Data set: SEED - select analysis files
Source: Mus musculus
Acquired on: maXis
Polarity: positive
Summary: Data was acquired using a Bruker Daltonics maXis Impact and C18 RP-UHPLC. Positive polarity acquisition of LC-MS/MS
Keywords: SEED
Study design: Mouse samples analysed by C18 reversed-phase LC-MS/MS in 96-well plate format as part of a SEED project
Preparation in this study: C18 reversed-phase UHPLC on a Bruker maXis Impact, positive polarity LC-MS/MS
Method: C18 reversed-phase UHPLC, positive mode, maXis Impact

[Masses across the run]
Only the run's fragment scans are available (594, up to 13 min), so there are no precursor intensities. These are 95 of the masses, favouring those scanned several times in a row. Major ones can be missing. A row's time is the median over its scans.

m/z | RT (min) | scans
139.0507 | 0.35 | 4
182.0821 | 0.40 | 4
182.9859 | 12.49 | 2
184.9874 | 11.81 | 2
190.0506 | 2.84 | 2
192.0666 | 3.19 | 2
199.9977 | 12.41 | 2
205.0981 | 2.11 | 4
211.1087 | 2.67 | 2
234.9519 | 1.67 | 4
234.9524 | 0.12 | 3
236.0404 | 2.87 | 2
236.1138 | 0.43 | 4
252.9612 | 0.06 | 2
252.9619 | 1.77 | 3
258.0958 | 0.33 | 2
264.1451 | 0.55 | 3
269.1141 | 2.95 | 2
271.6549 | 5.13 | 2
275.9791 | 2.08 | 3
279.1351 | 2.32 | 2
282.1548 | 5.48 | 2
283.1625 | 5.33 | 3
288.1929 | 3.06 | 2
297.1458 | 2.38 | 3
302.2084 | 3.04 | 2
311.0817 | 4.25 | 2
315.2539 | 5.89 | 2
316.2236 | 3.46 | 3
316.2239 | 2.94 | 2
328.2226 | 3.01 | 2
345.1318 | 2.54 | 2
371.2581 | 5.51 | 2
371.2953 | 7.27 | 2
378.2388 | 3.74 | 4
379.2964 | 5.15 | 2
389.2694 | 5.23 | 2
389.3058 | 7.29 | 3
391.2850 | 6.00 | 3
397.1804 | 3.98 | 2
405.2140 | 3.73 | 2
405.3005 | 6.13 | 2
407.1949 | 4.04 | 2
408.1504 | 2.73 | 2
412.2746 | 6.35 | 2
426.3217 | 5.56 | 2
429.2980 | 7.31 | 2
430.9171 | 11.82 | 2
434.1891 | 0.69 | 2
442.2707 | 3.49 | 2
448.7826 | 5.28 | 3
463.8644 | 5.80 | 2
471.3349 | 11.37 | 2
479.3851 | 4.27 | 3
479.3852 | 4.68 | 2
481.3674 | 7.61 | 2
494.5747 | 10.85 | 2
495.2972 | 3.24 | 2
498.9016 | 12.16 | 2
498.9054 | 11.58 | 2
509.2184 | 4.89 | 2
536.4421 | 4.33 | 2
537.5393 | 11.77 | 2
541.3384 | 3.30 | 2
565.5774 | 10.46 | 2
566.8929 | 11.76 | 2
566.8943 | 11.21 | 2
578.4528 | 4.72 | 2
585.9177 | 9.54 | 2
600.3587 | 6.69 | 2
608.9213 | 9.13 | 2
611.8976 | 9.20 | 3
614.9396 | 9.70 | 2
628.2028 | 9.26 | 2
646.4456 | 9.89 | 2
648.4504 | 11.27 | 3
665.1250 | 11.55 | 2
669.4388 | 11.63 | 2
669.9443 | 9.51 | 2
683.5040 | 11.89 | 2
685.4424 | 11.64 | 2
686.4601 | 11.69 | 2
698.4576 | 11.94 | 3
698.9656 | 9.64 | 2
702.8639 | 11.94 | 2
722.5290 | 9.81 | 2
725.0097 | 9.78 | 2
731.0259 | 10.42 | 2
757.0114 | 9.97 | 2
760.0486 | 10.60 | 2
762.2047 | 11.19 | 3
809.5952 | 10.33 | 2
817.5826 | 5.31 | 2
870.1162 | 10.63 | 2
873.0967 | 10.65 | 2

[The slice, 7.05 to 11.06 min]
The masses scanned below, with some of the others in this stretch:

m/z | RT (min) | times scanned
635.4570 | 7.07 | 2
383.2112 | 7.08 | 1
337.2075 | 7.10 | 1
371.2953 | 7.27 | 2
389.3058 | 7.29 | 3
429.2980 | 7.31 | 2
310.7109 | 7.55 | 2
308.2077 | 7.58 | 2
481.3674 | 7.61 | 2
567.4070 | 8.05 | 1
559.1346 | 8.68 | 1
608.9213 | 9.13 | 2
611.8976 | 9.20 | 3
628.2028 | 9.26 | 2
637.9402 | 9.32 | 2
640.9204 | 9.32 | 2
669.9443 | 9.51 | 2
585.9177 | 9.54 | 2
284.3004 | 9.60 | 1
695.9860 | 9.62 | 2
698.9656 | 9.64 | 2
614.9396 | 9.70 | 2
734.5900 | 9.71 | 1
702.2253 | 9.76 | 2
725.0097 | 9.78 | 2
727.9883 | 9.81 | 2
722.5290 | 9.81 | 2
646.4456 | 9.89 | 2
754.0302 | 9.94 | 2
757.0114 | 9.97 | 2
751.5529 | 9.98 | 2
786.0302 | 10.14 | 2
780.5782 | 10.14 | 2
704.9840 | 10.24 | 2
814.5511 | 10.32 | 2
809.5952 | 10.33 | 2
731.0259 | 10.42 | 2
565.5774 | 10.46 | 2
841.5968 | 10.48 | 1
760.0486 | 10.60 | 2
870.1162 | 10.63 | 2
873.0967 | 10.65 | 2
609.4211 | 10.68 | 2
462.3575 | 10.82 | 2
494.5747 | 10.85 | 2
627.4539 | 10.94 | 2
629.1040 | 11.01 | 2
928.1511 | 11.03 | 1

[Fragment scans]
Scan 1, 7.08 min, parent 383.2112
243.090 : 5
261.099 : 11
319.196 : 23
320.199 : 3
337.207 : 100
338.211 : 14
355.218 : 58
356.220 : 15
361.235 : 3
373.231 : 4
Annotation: Precursor loses CO to 355.218, CH2O2 to 337.207, CH2O2 + H2O to 319.196. Candidate ion formulas, none certain: C17H35O7S+ 0.26.

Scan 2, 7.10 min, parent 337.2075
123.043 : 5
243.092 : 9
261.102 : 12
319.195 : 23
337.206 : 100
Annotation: Tentative composition C19H30ClN2O+. This scan alone may not settle the call.

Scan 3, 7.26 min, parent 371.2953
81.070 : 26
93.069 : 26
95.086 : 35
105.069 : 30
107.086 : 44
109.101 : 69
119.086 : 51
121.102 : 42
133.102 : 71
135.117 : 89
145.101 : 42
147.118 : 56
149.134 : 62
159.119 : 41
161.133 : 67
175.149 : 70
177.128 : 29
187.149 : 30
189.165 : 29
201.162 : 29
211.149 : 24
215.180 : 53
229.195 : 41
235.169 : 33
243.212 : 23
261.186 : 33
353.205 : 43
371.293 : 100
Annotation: Ion formula C25H39O2+; adduct and structure open. Estimated probability 1.00.
Peaks:
  81.070: C6H9+
  93.069: C7H9+
  95.086: C7H11+
  107.086: C8H11+
  109.101: C8H13+
  119.086: C9H11+
  121.102: C9H13+
  133.102: C10H13+
  135.117: C10H15+
  145.101: C11H13+
  147.118: C11H15+
  149.134: C11H17+
  161.133: C12H17+
  175.149: C13H19+ (loss of C12H20O2)
  177.128: C12H17O+ (loss of C13H22O)
  187.149: C14H19+ (loss of C11H20O2)
  189.165: C14H21+ (loss of C11H18O2)
  211.149: C16H19+ (loss of C9H20O2)
  215.180: C16H23+ (loss of C9H16O2)
  229.195: C17H25+ (loss of C8H14O2)
  235.169: C15H23O2+ (loss of C10H16)
  243.212: C18H27+ (loss of C7H12O2)
  261.186: C17H25O2+ (loss of C8H14)
  371.293: precursor

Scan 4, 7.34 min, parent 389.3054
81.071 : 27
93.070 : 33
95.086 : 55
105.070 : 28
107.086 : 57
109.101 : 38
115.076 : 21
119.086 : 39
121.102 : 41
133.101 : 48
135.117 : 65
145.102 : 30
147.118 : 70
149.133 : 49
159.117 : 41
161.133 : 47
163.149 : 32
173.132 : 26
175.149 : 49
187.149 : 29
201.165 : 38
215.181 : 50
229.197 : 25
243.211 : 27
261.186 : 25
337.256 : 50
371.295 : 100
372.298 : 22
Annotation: Ion formula C25H41O3+; adduct and structure open. Estimated probability 1.00. Likely class: Steroids and steroid derivatives.
Peaks:
  81.071: C6H9+
  93.070: C7H9+
  95.086: C7H11+
  105.070: C8H9+
  107.086: C8H11+
  109.101: C8H13+
  115.076: C6H11O2+
  119.086: C9H11+
  121.102: C9H13+
  133.101: C10H13+
  135.117: C10H15+
  145.102: C11H13+
  147.118: C11H15+
  149.133: C11H17+
  159.117: C12H15+
  161.133: C12H17+
  163.149: C12H19+
  173.132: C13H17+
  175.149: C13H19+
  187.149: C14H19+
  201.165: C15H21+ (loss of C10H20O3)
  215.181: C16H23+ (loss of C9H18O3)
  229.197: C17H25+ (loss of C8H16O3)
  243.211: C18H27+ (loss of C7H14O3)
  261.186: C17H25O2+ (loss of C8H16O)
  337.256: C24H33O+
  371.295: C25H39O2+ (loss of H2O)
Structure candidates for C25H42O4 [M+H-H2O]+, most likely first:
  Methyl Deoxycholate, COC(=O)CCC(C)C1CCC2C3CCC4CC(O)CCC4(C)C3CC(O)C12C, p=23%
  COC1CCC2(C)C(CCC3C2CC(O)C2(C)C(C(C)CCC(=O)O)CCC32)C1, p=3%
  something else, p=74%

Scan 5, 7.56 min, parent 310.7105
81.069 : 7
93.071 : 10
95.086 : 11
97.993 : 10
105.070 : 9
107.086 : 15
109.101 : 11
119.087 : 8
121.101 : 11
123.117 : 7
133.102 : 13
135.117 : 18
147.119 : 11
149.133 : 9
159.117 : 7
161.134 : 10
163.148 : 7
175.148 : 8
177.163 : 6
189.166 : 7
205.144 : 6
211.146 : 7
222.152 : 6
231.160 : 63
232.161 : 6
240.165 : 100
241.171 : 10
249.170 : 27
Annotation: Low-mass fragments fit 109.101 C8H13+, 107.086 C8H11+, 95.086 C7H11+, 93.071 C7H9+.

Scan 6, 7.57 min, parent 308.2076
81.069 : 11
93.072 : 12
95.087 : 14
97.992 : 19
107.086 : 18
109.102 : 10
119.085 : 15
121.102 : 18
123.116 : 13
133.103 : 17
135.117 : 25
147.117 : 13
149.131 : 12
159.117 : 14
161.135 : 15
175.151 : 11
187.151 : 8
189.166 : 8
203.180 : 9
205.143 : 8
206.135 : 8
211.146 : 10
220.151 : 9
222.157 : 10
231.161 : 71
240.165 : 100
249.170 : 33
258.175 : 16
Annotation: Low-mass fragments fit 159.117 C12H15+, 135.117 C10H15+, 121.102 C9H13+, 107.086 C8H11+, 95.087 C7H11+.

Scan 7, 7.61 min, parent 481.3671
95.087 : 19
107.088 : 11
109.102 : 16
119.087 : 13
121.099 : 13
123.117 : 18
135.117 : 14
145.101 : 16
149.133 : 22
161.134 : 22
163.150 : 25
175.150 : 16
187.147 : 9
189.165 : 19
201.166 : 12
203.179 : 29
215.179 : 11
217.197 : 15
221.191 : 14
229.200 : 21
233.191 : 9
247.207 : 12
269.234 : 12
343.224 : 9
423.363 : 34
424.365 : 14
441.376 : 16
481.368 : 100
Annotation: Ion C30H50NaO3+, likely [M+Na]+ of C30H50O3; structure open. Estimated probability 0.85.
Peaks:
  95.087: C7H11+
  109.102: C8H13+
  119.087: C9H11+
  123.117: C9H15+
  135.117: C10H15+
  145.101: C11H13+
  149.133: C11H17+
  161.134: C12H17+
  189.165: C14H21+
  201.166: C15H21+
  217.197: C16H25+
  221.191: C15H25O+
  233.191: C16H25O+
  247.207: C17H27O+
  343.224: C20H32NaO3+ (loss of C10H18)
  441.376: C30H49O2+ (loss of HNaO)
  481.368: precursor

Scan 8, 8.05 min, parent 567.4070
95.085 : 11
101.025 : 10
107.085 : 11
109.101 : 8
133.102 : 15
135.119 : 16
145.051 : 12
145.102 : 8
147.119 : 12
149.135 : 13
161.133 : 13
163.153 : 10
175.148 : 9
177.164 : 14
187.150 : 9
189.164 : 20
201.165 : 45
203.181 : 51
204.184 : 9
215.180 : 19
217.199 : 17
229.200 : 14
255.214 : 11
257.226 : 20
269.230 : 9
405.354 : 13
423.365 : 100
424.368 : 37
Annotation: Tentative composition C36H55O5+. Estimated probability 0.88.
Peaks:
  95.085: C7H11+
  101.025: C4H5O3+
  107.085: C8H11+
  109.101: C8H13+
  133.102: C10H13+
  145.051: C6H9O4+
  145.102: C11H13+
  161.133: C12H17+
  175.148: C13H19+
  177.164: C13H21+
  187.150: C14H19+
  189.164: C14H21+
  201.165: C15H21+
  203.181: C15H23+
  215.180: C16H23+
  257.226: C19H29+
  405.354: C30H45+ (loss of C6H10O5)
  423.365: C30H47O+ (loss of C6H8O4)
Structure candidates for C36H56O6 [M+H-H2O]+, most likely first:
  CC1=C(O)C(=O)CC(OC2CC(C)(C)CC3C4=CCC5C6(C)CCC(O)C(C)(CO)C6CCC5(C)C4(C)CCC23C)O1, p=14%
  something else, p=86%

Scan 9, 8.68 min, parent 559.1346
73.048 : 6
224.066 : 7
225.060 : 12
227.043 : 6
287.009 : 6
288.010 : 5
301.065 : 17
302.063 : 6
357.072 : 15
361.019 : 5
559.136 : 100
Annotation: Likely siloxane background ion. This scan alone may not settle the call. Estimated probability 0.82.

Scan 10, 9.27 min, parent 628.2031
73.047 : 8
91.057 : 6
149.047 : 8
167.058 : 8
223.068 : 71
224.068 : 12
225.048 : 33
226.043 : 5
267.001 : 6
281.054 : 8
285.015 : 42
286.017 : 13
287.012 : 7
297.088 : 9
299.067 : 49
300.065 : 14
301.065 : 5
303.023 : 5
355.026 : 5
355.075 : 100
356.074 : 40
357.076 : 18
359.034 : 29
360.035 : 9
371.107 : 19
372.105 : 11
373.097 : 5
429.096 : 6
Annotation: Likely siloxane background ion. This scan alone may not settle the call. Estimated probability 0.88.

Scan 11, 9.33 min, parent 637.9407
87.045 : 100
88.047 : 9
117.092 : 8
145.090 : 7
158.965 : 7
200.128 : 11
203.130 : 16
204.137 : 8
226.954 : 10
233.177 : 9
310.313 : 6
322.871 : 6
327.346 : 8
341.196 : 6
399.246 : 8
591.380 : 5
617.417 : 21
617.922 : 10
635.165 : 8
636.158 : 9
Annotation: Low-mass fragments fit 117.092 C6H13O2+, 87.045 C4H7O2+.

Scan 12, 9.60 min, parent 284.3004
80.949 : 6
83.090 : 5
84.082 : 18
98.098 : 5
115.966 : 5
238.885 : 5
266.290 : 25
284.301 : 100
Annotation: Precursor loses H2O to 266.290. Low-mass fragments fit 84.082 C5H10N+.

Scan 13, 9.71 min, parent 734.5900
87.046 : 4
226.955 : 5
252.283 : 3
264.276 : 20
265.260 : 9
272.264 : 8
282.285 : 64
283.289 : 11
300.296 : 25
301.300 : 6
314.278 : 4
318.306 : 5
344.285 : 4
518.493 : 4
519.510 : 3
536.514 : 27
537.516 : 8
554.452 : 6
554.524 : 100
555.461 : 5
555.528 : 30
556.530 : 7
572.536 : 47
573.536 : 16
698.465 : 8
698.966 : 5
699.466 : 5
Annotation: Precursor loses C6H10O5 to 572.536, C6H12O6 to 554.524.

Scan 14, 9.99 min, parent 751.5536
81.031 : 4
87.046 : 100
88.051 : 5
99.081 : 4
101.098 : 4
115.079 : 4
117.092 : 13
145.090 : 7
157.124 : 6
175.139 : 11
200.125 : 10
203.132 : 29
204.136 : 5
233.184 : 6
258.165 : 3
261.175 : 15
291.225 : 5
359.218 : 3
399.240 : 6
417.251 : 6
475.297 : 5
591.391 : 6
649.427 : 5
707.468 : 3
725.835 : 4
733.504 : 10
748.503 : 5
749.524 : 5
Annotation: Low-mass fragments fit 157.124 C9H17O2+, 117.092 C6H13O2+.

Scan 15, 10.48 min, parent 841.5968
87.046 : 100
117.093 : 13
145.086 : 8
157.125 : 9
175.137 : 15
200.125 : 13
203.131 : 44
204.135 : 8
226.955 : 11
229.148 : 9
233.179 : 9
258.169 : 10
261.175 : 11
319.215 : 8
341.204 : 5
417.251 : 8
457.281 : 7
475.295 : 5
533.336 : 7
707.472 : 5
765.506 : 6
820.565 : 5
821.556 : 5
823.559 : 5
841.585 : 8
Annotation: Low-mass fragments fit 117.093 C6H13O2+, 87.046 C4H7O2+.

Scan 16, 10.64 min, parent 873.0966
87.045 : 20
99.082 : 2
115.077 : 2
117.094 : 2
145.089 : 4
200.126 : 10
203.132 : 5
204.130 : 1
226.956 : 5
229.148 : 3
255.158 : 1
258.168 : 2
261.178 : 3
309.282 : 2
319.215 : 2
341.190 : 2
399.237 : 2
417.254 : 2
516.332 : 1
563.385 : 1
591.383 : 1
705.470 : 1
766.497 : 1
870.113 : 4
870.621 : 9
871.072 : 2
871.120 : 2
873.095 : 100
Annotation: Low-mass fragments fit 115.077 C6H11O2+, 87.045 C4H7O2+.

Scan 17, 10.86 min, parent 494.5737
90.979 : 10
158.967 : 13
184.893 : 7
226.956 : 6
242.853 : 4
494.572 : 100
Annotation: Likely inorganic or metal-containing ion. Estimated probability 0.80.

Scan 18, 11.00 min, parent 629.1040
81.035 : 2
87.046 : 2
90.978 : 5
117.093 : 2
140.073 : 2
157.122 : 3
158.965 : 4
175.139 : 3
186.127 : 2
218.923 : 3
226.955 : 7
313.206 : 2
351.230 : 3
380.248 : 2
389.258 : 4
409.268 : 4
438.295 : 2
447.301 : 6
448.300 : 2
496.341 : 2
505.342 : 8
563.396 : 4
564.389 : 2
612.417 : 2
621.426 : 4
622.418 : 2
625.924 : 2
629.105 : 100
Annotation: Likely inorganic or metal-containing ion. This scan alone may not settle the call. Estimated probability 0.74.

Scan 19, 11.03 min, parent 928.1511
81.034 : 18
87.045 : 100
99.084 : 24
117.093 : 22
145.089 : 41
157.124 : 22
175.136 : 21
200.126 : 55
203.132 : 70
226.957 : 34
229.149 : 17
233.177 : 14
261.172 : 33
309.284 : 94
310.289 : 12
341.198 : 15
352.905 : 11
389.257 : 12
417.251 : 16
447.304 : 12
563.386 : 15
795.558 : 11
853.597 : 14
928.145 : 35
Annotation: Low-mass fragments fit 157.124 C9H17O2+, 87.045 C4H7O2+.

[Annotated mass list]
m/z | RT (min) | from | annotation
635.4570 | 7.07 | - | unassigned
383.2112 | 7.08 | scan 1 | unassigned
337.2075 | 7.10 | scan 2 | tentatively C19H30ClN2O+
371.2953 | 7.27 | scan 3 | C25H39O2+
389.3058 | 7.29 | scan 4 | C25H41O3+
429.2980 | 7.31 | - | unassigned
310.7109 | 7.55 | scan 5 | unassigned
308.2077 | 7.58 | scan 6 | unassigned
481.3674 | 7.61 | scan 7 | probably C30H50O3 [M+Na]+
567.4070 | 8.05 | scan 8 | tentatively C36H55O5+
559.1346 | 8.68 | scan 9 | probably a siloxane background ion
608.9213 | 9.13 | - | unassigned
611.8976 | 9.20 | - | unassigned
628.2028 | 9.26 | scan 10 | probably a siloxane background ion
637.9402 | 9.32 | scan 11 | unassigned
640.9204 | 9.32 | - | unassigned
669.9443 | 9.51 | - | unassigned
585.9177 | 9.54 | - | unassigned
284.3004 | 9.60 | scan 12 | unassigned
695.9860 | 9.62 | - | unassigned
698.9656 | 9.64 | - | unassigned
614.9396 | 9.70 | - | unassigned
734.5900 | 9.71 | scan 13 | unassigned
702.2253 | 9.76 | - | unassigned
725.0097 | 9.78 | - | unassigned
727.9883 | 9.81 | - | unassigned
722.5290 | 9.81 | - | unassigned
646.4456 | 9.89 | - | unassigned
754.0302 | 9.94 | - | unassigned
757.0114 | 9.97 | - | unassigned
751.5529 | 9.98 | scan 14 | unassigned
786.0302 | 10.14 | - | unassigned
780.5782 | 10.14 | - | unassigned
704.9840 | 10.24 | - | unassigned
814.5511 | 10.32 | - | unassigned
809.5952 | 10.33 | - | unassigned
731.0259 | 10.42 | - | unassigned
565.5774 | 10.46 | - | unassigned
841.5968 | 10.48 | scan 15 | unassigned
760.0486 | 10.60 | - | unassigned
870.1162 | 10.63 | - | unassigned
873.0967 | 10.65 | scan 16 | unassigned
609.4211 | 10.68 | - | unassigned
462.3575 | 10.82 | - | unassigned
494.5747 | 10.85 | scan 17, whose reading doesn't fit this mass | unassigned
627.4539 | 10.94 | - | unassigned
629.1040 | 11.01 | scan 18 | probably an inorganic or metal-containing ion
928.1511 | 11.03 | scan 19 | unassigned